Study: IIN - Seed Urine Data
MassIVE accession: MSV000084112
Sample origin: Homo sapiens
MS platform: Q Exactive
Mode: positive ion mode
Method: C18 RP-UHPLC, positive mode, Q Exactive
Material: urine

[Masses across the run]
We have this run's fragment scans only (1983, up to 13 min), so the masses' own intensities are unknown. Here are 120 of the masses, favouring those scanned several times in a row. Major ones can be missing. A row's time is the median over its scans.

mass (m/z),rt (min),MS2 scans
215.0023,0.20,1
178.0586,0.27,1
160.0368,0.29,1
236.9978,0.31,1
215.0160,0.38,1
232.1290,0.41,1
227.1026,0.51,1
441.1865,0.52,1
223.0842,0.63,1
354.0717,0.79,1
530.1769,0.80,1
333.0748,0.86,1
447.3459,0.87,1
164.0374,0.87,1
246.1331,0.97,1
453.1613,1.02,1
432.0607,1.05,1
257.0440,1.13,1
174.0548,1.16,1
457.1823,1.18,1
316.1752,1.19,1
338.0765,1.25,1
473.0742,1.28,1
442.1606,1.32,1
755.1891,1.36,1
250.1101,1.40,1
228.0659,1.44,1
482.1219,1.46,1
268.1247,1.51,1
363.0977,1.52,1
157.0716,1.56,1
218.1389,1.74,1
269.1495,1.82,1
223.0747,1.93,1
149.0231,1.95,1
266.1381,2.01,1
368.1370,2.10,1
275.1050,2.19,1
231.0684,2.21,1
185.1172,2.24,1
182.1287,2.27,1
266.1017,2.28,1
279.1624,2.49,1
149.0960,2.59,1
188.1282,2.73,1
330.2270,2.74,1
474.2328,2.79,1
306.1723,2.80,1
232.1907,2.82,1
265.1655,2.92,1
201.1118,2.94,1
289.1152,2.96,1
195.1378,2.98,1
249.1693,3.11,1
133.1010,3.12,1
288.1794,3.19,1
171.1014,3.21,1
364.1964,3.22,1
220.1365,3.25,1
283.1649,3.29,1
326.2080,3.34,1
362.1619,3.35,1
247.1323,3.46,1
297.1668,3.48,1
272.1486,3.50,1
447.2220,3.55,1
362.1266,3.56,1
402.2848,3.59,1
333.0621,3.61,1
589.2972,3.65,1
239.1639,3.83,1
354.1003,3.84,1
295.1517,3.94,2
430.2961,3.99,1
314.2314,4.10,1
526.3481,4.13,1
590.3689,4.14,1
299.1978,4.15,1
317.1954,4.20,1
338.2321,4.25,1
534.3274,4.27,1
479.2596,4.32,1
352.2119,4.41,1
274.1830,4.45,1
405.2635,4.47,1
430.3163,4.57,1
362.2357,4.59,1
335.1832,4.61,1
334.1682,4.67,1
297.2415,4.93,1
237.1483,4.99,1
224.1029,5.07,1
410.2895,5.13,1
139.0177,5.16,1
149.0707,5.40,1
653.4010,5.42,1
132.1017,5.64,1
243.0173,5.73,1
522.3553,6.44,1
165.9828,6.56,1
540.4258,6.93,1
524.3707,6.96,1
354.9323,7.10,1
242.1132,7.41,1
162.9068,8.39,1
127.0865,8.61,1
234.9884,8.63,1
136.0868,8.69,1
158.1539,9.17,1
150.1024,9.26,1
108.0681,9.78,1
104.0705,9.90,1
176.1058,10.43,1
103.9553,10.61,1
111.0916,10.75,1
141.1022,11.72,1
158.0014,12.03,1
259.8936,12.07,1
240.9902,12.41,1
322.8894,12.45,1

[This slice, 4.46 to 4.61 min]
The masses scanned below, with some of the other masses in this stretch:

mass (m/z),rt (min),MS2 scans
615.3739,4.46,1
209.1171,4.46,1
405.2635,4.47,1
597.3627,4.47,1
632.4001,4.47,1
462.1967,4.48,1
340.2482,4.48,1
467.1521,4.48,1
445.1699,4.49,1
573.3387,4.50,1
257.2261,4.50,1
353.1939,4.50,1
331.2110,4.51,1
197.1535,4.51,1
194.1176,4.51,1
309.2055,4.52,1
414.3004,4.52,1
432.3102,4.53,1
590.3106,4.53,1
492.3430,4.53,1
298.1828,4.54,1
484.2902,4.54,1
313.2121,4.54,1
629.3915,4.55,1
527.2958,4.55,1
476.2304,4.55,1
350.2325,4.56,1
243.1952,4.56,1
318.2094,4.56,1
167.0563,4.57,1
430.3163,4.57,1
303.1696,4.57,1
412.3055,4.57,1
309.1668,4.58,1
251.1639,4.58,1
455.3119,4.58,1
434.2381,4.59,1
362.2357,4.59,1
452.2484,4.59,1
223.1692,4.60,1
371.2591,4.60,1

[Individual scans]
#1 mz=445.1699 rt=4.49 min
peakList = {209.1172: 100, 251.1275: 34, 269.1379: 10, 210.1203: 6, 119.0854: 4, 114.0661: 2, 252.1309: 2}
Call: C20H29O11+; most likely C20H28O11 as [M+H]+. No structure assigned. (p = 0.90).
Fragment ions:
- 209.1172 C12H17O3+
- 251.1275 C14H19O4+
- 269.1379 C14H21O5+
Candidates for C20H28O11 [M+H]+, with the chance of each:
- CCCCCc1oc(CCC(=O)OC2OC(C(=O)O)C(O)C(O)C2O)c(C(=O)O)c1C (in silico): 11%
- not listed: 89%

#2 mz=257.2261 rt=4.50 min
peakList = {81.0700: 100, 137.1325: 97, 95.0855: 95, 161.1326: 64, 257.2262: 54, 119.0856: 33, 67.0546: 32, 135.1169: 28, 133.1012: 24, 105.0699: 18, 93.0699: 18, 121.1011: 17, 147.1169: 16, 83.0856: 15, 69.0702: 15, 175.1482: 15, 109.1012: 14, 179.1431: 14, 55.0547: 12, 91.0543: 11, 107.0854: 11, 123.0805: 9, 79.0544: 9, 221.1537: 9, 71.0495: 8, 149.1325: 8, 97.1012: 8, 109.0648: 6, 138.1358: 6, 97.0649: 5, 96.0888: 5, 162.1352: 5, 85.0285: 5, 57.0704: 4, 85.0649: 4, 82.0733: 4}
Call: The ion is C19H29+. (p = 0.96).
Fragment ions:
- 55.0547 C4H7+
- 57.0704 C4H9+
- 67.0546 C5H7+
- 69.0702 C5H9+
- 79.0544 C6H7+
- 81.0700 C6H9+
- 83.0856 C6H11+
- 91.0543 C7H7+
- 93.0699 C7H9+
- 95.0855 C7H11+
- 97.1012 C7H13+
- 105.0699 C8H9+
- 107.0854 C8H11+
- 109.1012 C8H13+
- 119.0856 C9H11+
- 121.1011 C9H13+
- 133.1012 C10H13+
- 135.1169 C10H15+
- 137.1325 C10H17+
- 147.1169 C11H15+
- 149.1325 C11H17+
- 161.1326 C12H17+ loss of C7H12
- 175.1482 C13H19+ loss of C6H10
- 257.2262 C19H29+ precursor

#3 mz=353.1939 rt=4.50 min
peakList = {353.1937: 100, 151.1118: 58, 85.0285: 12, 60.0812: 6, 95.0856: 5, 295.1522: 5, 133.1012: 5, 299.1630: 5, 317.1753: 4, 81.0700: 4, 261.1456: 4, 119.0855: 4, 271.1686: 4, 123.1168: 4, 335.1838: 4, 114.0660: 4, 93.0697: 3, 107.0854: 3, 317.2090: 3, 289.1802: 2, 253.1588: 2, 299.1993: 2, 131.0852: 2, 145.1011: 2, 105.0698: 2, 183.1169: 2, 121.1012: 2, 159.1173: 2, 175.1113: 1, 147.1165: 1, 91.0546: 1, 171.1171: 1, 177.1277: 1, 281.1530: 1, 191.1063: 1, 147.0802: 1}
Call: C17H30NaO6+; most likely C17H30O6 as [M+Na]+. No structure assigned. This ion alone may not settle the call. (p = 0.86).
Fragment ions:
- 81.0700 C6H9+
- 85.0285 C4H5O2+
- 93.0697 C7H9+
- 95.0856 C7H11+
- 107.0854 C8H11+
- 119.0855 C9H11+
- 123.1168 C9H15+
- 133.1012 C10H13+
- 151.1118 C10H15O+
- 261.1456 C14H22NaO3+ loss of C3H8O3
- 295.1522 C14H24NaO5+ loss of C3H6O
- 335.1838 C17H28NaO5+ loss of H2O
- 353.1937 C17H30NaO6+ precursor

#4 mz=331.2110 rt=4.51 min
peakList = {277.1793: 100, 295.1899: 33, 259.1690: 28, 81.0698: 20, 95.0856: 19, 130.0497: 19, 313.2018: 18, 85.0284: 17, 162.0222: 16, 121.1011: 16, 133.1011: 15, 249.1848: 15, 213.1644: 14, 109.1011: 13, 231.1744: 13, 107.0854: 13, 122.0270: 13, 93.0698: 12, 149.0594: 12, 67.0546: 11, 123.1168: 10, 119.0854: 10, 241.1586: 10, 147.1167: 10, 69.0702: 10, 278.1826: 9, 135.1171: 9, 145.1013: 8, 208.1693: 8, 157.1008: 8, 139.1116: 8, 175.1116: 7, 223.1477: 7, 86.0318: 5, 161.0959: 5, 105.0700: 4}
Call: Elutes with scan 3, and the two masses fit one molecule, C17H30O6, as [M+Na]+ there and [M+H]+ here. So this ion is probably C17H31O6+.
Fragment ions:
- 67.0546 C5H7+
- 69.0702 C5H9+
- 81.0698 C6H9+
- 85.0284 C4H5O2+
- 93.0698 C7H9+
- 95.0856 C7H11+
- 105.0700 C8H9+
- 107.0854 C8H11+
- 109.1011 C8H13+
- 119.0854 C9H11+
- 121.1011 C9H13+
- 123.1168 C9H15+
- 133.1011 C10H13+
- 135.1171 C10H15+
- 139.1116 C9H15O+
- 145.1013 C11H13+
- 147.1167 C11H15+
- 149.0594 C9H9O2+
- 157.1008 C12H13+
- 161.0959 C11H13O+
- 175.1116 C12H15O+
- 213.1644 C16H21+
- 231.1744 C16H23O+
- 241.1586 C17H21O+
- 249.1848 C16H25O2+
- 259.1690 C17H23O2+
- 277.1793 C17H25O3+ loss of 3 H2O
- 295.1899 C17H27O4+ loss of 2 H2O
- 313.2018 C17H29O5+ loss of H2O

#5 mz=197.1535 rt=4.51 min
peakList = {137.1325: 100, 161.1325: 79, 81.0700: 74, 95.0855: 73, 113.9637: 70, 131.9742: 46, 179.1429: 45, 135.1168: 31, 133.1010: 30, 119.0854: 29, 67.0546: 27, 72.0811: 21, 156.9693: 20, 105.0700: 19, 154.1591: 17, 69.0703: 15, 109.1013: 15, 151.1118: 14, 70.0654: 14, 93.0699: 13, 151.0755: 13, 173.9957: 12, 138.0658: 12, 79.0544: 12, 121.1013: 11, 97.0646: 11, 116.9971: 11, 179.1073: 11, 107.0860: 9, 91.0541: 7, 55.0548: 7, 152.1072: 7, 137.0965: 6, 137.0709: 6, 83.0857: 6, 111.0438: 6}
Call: Precursor loses H2O to 179.1429, 2 H2O to 161.1325, C2H6O to 151.1118, C2H4O2 to 137.1325. Low-mass fragments fit 152.1072 C9H14NO+, 151.1118 C10H15O+, 137.1325 C10H17+, 137.0965 C9H13O+, 135.1168 C10H15+, 121.1013 C9H13+, 111.0438 C6H7O2+, 109.1013 C8H13+, 107.0860 C8H11+, 97.0646 C6H9O+, 95.0855 C7H11+, 93.0699 C7H9+, 83.0857 C6H11+, 81.0700 C6H9+, 79.0544 C6H7+, 69.0703 C5H9+, 67.0546 C5H7+, 55.0548 C4H7+. No formula scored well. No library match.

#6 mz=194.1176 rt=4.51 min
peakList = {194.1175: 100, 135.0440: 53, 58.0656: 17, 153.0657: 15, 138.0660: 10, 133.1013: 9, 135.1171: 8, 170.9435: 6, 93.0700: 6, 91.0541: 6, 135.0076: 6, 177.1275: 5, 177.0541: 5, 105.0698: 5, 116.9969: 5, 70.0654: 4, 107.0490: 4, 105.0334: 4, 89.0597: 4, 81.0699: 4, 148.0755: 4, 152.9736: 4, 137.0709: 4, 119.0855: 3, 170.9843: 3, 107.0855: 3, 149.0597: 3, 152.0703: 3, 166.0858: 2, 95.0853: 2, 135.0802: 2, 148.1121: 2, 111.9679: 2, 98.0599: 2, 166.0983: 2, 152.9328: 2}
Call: C11H16NO2+; most likely C11H15NO2 as [M+H]+. No structure assigned. (p = 0.77).
Fragment ions:
- 58.0656 C3H8N+
- 70.0654 C4H8N+
- 81.0699 C6H9+
- 91.0541 C7H7+
- 93.0700 C7H9+
- 105.0334 C7H5O+ loss of C4H11NO
- 105.0698 C8H9+ loss of C3H7NO2
- 107.0490 C7H7O+ loss of C4H9NO
- 107.0855 C8H11+ loss of C3H5NO2
- 119.0855 C9H11+ loss of C2H5NO2
- 133.1013 C10H13+ loss of CH3NO2
- 135.0440 C8H7O2+ loss of C3H9N
- 135.1171 C10H15+ loss of CHNO2
- 148.0755 C9H10NO+ loss of C2H6O
- 149.0597 C9H9O2+ loss of C2H7N
- 152.0703 C8H10NO2+ loss of C3H6
- 194.1175 C11H16NO2+ precursor

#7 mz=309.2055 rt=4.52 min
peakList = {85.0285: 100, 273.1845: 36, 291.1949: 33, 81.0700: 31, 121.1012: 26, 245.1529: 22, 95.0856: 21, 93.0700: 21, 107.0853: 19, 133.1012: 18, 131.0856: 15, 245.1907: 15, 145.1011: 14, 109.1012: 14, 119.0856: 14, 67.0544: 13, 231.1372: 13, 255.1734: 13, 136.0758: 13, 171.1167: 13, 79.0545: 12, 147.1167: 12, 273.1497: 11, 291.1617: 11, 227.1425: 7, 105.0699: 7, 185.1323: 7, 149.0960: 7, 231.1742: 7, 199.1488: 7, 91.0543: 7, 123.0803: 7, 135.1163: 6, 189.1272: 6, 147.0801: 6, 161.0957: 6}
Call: The ion is C18H29O4+. (p = 0.98).
Fragment ions:
- 67.0544 C5H7+
- 79.0545 C6H7+
- 81.0700 C6H9+
- 85.0285 C4H5O2+
- 91.0543 C7H7+
- 93.0700 C7H9+
- 95.0856 C7H11+
- 105.0699 C8H9+
- 107.0853 C8H11+
- 109.1012 C8H13+
- 119.0856 C9H11+
- 121.1012 C9H13+
- 123.0803 C8H11O+
- 131.0856 C10H11+
- 133.1012 C10H13+
- 135.1163 C10H15+
- 145.1011 C11H13+
- 147.0801 C10H11O+
- 147.1167 C11H15+
- 149.0960 C10H13O+
- 161.0957 C11H13O+
- 189.1272 C13H17O+
- 199.1488 C15H19+
- 227.1425 C16H19O+
- 231.1372 C15H19O2+
- 231.1742 C16H23O+ loss of C2H6O3
- 245.1529 C16H21O2+
- 245.1907 C17H25O+ loss of CH2O2 + H2O
- 255.1734 C18H23O+ loss of 3 H2O
- 273.1845 C18H25O2+ loss of 2 H2O
- 291.1949 C18H27O3+ loss of H2O

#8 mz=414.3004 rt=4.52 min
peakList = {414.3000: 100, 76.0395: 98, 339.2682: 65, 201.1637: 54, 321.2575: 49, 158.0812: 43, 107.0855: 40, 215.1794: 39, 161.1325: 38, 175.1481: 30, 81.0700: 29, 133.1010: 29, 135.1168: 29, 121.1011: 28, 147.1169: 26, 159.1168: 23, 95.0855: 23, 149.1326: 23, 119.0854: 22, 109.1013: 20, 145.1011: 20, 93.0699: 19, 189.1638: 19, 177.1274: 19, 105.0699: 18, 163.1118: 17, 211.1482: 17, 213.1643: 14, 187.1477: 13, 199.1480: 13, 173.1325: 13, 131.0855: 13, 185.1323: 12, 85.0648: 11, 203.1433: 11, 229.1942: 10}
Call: The ion is C26H40NO3+. (p = 1.00). Class: Steroids and steroid derivatives.
Fragment ions:
- 76.0395 C2H6NO2+
- 81.0700 C6H9+
- 85.0648 C5H9O+
- 93.0699 C7H9+
- 95.0855 C7H11+
- 105.0699 C8H9+
- 107.0855 C8H11+
- 109.1013 C8H13+
- 119.0854 C9H11+
- 121.1011 C9H13+
- 131.0855 C10H11+
- 133.1010 C10H13+
- 135.1168 C10H15+
- 145.1011 C11H13+
- 147.1169 C11H15+
- 149.1326 C11H17+
- 158.0812 C7H12NO3+
- 159.1168 C12H15+
- 161.1325 C12H17+
- 163.1118 C11H15O+
- 173.1325 C13H17+
- 175.1481 C13H19+
- 177.1274 C12H17O+
- 185.1323 C14H17+
- 187.1477 C14H19+
- 189.1638 C14H21+
- 199.1480 C15H19+
- 201.1637 C15H21+
- 203.1433 C14H19O+
- 211.1482 C16H19+
- 213.1643 C16H21+
- 215.1794 C16H23+
- 229.1942 C17H25+
- 321.2575 C24H33+ loss of C2H7NO3
- 339.2682 C24H35O+ loss of C2H5NO2
- 414.3000 C26H40NO3+ precursor

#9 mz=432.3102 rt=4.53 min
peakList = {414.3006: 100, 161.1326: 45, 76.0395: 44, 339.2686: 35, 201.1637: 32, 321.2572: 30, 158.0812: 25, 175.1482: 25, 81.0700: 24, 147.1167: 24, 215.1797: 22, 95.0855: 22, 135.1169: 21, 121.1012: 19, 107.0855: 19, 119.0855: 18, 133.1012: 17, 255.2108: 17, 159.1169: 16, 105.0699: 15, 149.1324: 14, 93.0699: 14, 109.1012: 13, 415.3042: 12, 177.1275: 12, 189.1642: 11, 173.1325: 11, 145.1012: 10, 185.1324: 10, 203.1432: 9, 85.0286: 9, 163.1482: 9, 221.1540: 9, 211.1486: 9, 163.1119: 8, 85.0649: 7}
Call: Level 2: Glycoursodeoxycholic acid | C26H43NO5 | [M+H-H2O]+ | CC(CCC(=O)NCC(=O)O)C1CCC2C3C(O)CC4CC(O)CCC4(C)C3CCC12C. (Lipids and lipid-like molecules > Steroids and steroid derivatives).
Fragment ions:
- 76.0395 C2H6NO2+
- 81.0700 C6H9+
- 93.0699 C7H9+
- 95.0855 C7H11+
- 105.0699 C8H9+
- 107.0855 C8H11+
- 109.1012 C8H13+
- 119.0855 C9H11+
- 121.1012 C9H13+
- 133.1012 C10H13+
- 135.1169 C10H15+
- 145.1012 C11H13+
- 147.1167 C11H15+
- 149.1324 C11H17+
- 158.0812 C7H12NO3+
- 159.1169 C12H15+
- 161.1326 C12H17+
- 163.1119 C11H15O+
- 163.1482 C12H19+
- 173.1325 C13H17+
- 175.1482 C13H19+
- 177.1275 C12H17O+
- 185.1324 C14H17+
- 189.1642 C14H21+
- 201.1637 C15H21+
- 203.1432 C14H19O+
- 211.1486 C16H19+
- 215.1797 C16H23+
- 321.2572 C24H33+
- 339.2686 C24H35O+ loss of C2H7NO3
- 414.3006 C26H40NO3+ loss of H2O

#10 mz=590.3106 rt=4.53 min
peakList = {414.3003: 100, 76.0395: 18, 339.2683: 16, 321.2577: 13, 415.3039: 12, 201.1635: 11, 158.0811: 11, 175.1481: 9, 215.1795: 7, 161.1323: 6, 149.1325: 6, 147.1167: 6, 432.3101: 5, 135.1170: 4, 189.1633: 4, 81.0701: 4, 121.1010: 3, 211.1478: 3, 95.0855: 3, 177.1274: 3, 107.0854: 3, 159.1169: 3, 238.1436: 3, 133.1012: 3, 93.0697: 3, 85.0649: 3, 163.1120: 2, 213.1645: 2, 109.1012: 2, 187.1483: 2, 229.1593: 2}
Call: Candidate ion formulas, none certain: C35H44NO7+, score 0.62; C27H48N3O9S+, score 0.25; C28H49NO10P+, score 0.08. Assuming C35H44NO7+: fragment formulas: 339.2683 C24H35O+, 321.2577 C24H33+, 215.1795 C16H23+, 201.1635 C15H21+, 175.1481 C13H19+, 161.1323 C12H17+, 158.0811 C7H12NO3+, 149.1325 C11H17+, 147.1167 C11H15+, 135.1170 C10H15+, 76.0395 C2H6NO2+. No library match.

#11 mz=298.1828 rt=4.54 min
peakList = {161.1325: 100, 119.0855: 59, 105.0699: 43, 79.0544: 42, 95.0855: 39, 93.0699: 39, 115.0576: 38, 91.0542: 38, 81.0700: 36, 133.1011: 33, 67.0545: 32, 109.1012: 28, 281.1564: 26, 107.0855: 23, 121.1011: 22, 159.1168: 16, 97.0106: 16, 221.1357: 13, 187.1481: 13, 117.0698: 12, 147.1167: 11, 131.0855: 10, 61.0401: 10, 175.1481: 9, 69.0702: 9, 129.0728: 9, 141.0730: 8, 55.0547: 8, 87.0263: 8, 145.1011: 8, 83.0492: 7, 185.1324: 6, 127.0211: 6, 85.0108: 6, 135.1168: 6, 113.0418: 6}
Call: Formula only (level 4): ion C16H28NO2S+; adduct uncertain.
Fragment ions:
- 55.0547 C4H7+
- 67.0545 C5H7+
- 69.0702 C5H9+
- 79.0544 C6H7+
- 81.0700 C6H9+
- 83.0492 C5H7O+
- 85.0108 C4H5S+
- 87.0263 C4H7S+
- 91.0542 C7H7+
- 93.0699 C7H9+
- 95.0855 C7H11+
- 97.0106 C5H5S+
- 105.0699 C8H9+
- 107.0855 C8H11+
- 109.1012 C8H13+
- 113.0418 C6H9S+
- 115.0576 C6H11S+
- 117.0698 C9H9+
- 119.0855 C9H11+
- 121.1011 C9H13+
- 127.0211 C6H7OS+
- 129.0728 C7H13S+
- 131.0855 C10H11+
- 133.1011 C10H13+
- 135.1168 C10H15+
- 141.0730 C8H13S+
- 145.1011 C11H13+
- 147.1167 C11H15+
- 159.1168 C12H15+
- 161.1325 C12H17+
- 175.1481 C13H19+
- 185.1324 C14H17+
- 187.1481 C14H19+
- 281.1564 C16H25O2S+ loss of NH3

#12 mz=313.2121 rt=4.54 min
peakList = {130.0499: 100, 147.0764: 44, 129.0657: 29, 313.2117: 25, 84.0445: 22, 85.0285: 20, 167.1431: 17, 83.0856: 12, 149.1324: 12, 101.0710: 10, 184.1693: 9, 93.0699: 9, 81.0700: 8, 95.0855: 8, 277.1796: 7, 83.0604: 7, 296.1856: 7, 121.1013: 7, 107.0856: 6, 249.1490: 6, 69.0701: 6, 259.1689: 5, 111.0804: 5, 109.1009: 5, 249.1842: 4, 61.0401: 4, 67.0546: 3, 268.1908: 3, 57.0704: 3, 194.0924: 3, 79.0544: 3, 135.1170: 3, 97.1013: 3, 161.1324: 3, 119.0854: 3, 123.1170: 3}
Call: The ion is C16H29N2O4+. (p = 1.00). Class: Carboxylic acids and derivatives.
Fragment ions:
- 69.0701 C5H9+
- 81.0700 C6H9+
- 83.0604 C4H7N2+
- 83.0856 C6H11+
- 84.0445 C4H6NO+
- 85.0285 C4H5O2+
- 93.0699 C7H9+
- 95.0855 C7H11+
- 101.0710 C4H9N2O+
- 107.0856 C8H11+
- 109.1009 C8H13+
- 111.0804 C7H11O+
- 121.1013 C9H13+
- 129.0657 C5H9N2O2+
- 130.0499 C5H8NO3+
- 147.0764 C5H11N2O3+
- 149.1324 C11H17+
- 167.1431 C11H19O+
- 184.1693 C11H22NO+
- 249.1490 C15H21O3+
- 296.1856 C16H26NO4+ loss of NH3
- 313.2117 C16H29N2O4+ precursor

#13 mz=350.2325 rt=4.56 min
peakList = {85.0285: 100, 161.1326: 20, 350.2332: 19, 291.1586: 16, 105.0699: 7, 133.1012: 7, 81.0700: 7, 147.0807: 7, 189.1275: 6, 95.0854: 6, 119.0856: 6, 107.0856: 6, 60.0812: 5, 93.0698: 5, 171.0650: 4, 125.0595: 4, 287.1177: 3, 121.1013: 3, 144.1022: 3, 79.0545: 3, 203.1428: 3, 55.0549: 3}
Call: The ion is C20H32NO4+. (p = 0.99).
Fragment ions:
- 60.0812 C3H10N+
- 81.0700 C6H9+
- 85.0285 C4H5O2+
- 93.0698 C7H9+
- 95.0854 C7H11+
- 105.0699 C8H9+
- 107.0856 C8H11+
- 119.0856 C9H11+
- 133.1012 C10H13+
- 147.0807 C10H11O+
- 161.1326 C12H17+
- 189.1275 C13H17O+
- 291.1586 C17H23O4+ loss of C3H9N
- 350.2332 C20H32NO4+ precursor

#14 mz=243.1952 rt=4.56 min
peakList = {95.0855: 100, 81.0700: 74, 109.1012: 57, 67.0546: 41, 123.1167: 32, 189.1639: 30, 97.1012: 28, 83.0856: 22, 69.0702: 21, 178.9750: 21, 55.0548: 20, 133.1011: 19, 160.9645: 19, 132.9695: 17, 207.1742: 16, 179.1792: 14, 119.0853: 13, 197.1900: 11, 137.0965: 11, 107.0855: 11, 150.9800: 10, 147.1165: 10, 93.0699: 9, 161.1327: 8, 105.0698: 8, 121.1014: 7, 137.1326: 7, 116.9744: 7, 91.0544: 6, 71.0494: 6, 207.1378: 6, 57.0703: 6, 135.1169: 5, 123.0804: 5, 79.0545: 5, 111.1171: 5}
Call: C14H27O3+; most likely C14H26O3 as [M+H]+. No structure assigned. (p = 0.89).
Fragment ions:
- 55.0548 C4H7+
- 57.0703 C4H9+
- 67.0546 C5H7+
- 69.0702 C5H9+
- 71.0494 C4H7O+
- 79.0545 C6H7+
- 81.0700 C6H9+
- 83.0856 C6H11+
- 91.0544 C7H7+
- 93.0699 C7H9+
- 95.0855 C7H11+
- 97.1012 C7H13+
- 105.0698 C8H9+
- 107.0855 C8H11+
- 109.1012 C8H13+
- 111.1171 C8H15+
- 119.0853 C9H11+
- 121.1014 C9H13+
- 123.0804 C8H11O+
- 123.1167 C9H15+
- 133.1011 C10H13+
- 137.1326 C10H17+
- 147.1165 C11H15+
- 161.1327 C12H17+
- 179.1792 C13H23+ loss of CH2O2 + H2O
- 189.1639 C14H21+ loss of 3 H2O
- 197.1900 C13H25O+ loss of CH2O2
- 207.1742 C14H23O+ loss of 2 H2O
Candidates for C14H26O3 [M+H]+, with the chance of each:
- 13-keto myristic acid, CC(=O)CCCCCCCCCCCC(=O)O: 12%
- not listed: 88%

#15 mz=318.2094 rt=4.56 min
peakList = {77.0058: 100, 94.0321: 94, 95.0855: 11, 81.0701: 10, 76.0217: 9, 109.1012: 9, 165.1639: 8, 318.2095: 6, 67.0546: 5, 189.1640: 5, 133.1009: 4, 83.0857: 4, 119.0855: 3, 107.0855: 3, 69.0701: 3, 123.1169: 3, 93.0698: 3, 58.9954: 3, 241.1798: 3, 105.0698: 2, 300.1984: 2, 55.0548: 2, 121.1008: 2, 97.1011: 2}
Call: The ion is C16H32NO3S+. (p = 0.96).
Fragment ions:
- 67.0546 C5H7+
- 76.0217 C2H6NS+
- 77.0058 C2H5OS+
- 81.0701 C6H9+
- 94.0321 C2H8NOS+
- 95.0855 C7H11+
- 109.1012 C8H13+
- 133.1009 C10H13+
- 165.1639 C12H21+
- 189.1640 C14H21+
- 318.2095 C16H32NO3S+ precursor

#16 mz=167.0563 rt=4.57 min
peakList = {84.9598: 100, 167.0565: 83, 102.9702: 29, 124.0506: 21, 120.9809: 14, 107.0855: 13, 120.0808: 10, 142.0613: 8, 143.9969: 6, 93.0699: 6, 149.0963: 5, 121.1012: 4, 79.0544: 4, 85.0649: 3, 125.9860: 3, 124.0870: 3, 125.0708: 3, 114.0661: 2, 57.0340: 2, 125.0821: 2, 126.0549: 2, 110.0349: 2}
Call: C6H7N4O2+; most likely C6H6N4O2 as [M+H]+. No structure assigned. Some main peaks are unassigned, so the spectrum may be mixed.

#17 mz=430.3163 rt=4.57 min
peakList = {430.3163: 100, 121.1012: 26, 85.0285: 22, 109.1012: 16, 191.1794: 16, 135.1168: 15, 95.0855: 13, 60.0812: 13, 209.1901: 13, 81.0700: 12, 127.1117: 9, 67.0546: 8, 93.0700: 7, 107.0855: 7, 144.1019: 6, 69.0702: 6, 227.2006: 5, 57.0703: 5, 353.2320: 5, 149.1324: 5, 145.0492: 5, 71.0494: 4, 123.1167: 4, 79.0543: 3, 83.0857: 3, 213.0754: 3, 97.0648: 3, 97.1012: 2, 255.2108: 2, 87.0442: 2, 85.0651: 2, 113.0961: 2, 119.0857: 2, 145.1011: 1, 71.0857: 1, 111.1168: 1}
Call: acylcarnitine; CAR 16:1;O2; C23H43NO6; [M+H]+.
Fragment ions:
- 57.0703 C4H9+
- 60.0812 C3H10N+
- 67.0546 C5H7+
- 69.0702 C5H9+
- 71.0494 C4H7O+
- 71.0857 C5H11+
- 79.0543 C6H7+
- 81.0700 C6H9+
- 83.0857 C6H11+
- 85.0285 C4H5O2+
- 85.0651 C5H9O+
- 87.0442 C4H7O2+
- 93.0700 C7H9+
- 95.0855 C7H11+
- 97.0648 C6H9O+
- 97.1012 C7H13+
- 107.0855 C8H11+
- 109.1012 C8H13+
- 111.1168 C8H15+
- 113.0961 C7H13O+
- 119.0857 C9H11+
- 121.1012 C9H13+
- 123.1167 C9H15+
- 127.1117 C8H15O+
- 135.1168 C10H15+
- 144.1019 C7H14NO2+
- 145.0492 C6H9O4+
- 145.1011 C11H13+
- 149.1324 C11H17+
- 191.1794 C14H23+
- 209.1901 C14H25O+
- 213.0754 C10H13O5+
- 227.2006 C14H27O2+
- 353.2320 C20H33O5+
- 430.3163 C23H44NO6+ precursor

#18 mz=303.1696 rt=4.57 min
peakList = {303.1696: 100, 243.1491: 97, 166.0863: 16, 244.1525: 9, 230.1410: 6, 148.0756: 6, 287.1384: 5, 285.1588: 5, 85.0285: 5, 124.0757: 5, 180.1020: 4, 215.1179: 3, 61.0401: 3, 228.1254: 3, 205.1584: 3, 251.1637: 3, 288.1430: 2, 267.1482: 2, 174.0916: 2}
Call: Tentatively CCC1=C(C)C(=O)NC1=Cc1[nH]c(C)c(CCC(=O)O)c1C or a related isomer (C17H22N2O3, [M+H]+). (p = 0.52). Class: Tetrapyrroles and derivatives.
Fragment ions:
- 85.0285 C4H5O2+
- 124.0757 C7H10NO+
- 148.0756 C9H10NO+
- 166.0863 C9H12NO2+
- 243.1491 C15H19N2O+ loss of C2H4O2
- 285.1588 C17H21N2O2+ loss of H2O
- 287.1384 C16H19N2O3+ loss of CH4
- 303.1696 C17H23N2O3+ precursor
Candidates for C17H22N2O3 [M+H]+, with the chance of each:
- CCC1=C(C)C(=O)NC1=Cc1[nH]c(C)c(CCC(=O)O)c1C: 29%
- CCC1=C(CC)C(=Cc2[nH]cc(CCC(=O)O)c2C)NC1=O: 5%
- CCC1=C(C)C(=O)NC1=Cc1cc(C)c(CCCC(=O)O)[nH]1: 4%
- not listed: 62%

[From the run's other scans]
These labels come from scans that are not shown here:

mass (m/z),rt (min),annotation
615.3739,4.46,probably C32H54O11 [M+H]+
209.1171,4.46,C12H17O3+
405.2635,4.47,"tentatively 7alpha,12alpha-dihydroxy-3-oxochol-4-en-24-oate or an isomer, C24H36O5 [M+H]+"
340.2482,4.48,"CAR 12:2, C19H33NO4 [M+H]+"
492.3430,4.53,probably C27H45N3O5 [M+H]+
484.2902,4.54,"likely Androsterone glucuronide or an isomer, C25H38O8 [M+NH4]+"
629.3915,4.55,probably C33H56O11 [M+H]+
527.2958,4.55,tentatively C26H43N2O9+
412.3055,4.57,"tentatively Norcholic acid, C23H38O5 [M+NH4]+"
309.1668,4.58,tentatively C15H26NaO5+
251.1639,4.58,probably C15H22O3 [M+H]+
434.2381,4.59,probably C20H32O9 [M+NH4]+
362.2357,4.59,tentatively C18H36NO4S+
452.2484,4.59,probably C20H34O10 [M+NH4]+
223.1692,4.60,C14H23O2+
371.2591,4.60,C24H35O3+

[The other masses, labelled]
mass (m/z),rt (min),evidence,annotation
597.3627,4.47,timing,probably [M+H-H2O]+ of the molecule that gives 615.3739 (C32H54O11)
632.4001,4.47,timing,probably [M+NH4]+ of the molecule that gives 615.3739 (C32H54O11)
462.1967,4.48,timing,probably [M+NH4]+ of the molecule that gives 445.1699 (C20H28O11)
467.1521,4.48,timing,probably [M+Na]+ of the molecule that gives 445.1699 (C20H28O11)
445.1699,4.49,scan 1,probably C20H28O11 [M+H]+
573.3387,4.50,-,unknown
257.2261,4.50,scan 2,C19H29+
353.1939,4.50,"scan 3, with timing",probably [M+Na]+ of the molecule that gives 331.2110 (C17H30O6)
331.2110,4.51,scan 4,probably C17H30O6 [M+H]+
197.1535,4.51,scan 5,unknown
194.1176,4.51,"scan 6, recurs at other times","probably C11H15NO2 [M+H]+ (perhaps background, or a peak's tail)"
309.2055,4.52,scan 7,C18H29O4+
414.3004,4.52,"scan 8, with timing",probably [M+H-2H2O]+ of the molecule that gives 432.3102 (putatively Glycoursodeoxycholic acid)
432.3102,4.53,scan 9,"putatively Glycoursodeoxycholic acid, C26H43NO5 [M+H-H2O]+"
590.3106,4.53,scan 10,unknown
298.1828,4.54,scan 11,C16H28NO2S+
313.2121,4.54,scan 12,C16H29N2O4+
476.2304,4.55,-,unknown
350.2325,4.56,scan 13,C20H32NO4+
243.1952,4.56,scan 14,probably C14H26O3 [M+H]+
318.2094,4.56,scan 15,C16H32NO3S+
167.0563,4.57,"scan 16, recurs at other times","probably C6H6N4O2 [M+H]+ (the spectrum may be mixed) (perhaps background, or a peak's tail)"
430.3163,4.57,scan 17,"CAR 16:1;O2, C23H43NO6 [M+H]+"
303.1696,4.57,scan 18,"tentatively CCC1=C(C)C(=O)NC1=Cc1[nH]c(C)c(CCC(=O)O)c1C or an isomer, C17H22N2O3 [M+H]+"
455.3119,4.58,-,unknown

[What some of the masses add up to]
- At 4.46 min, 3 masses probably come from one molecule, C32H54O11: 615.3739 [M+H]+, 632.4001 [M+NH4]+ and 597.3627 [M+H-H2O]+.
- At 4.49 min, 3 masses probably come from one molecule, C20H28O11: 445.1699 [M+H]+, 467.1521 [M+Na]+ and 462.1967 [M+NH4]+.
- At 4.51 min, 2 masses probably come from one molecule, C17H30O6: 331.2110 [M+H]+ and 353.1939 [M+Na]+.
- At 4.53 min, 2 masses probably come from one molecule, putatively Glycoursodeoxycholic acid (C26H43NO5): 432.3102 [M+H-H2O]+ and 414.3004 [M+H-2H2O]+.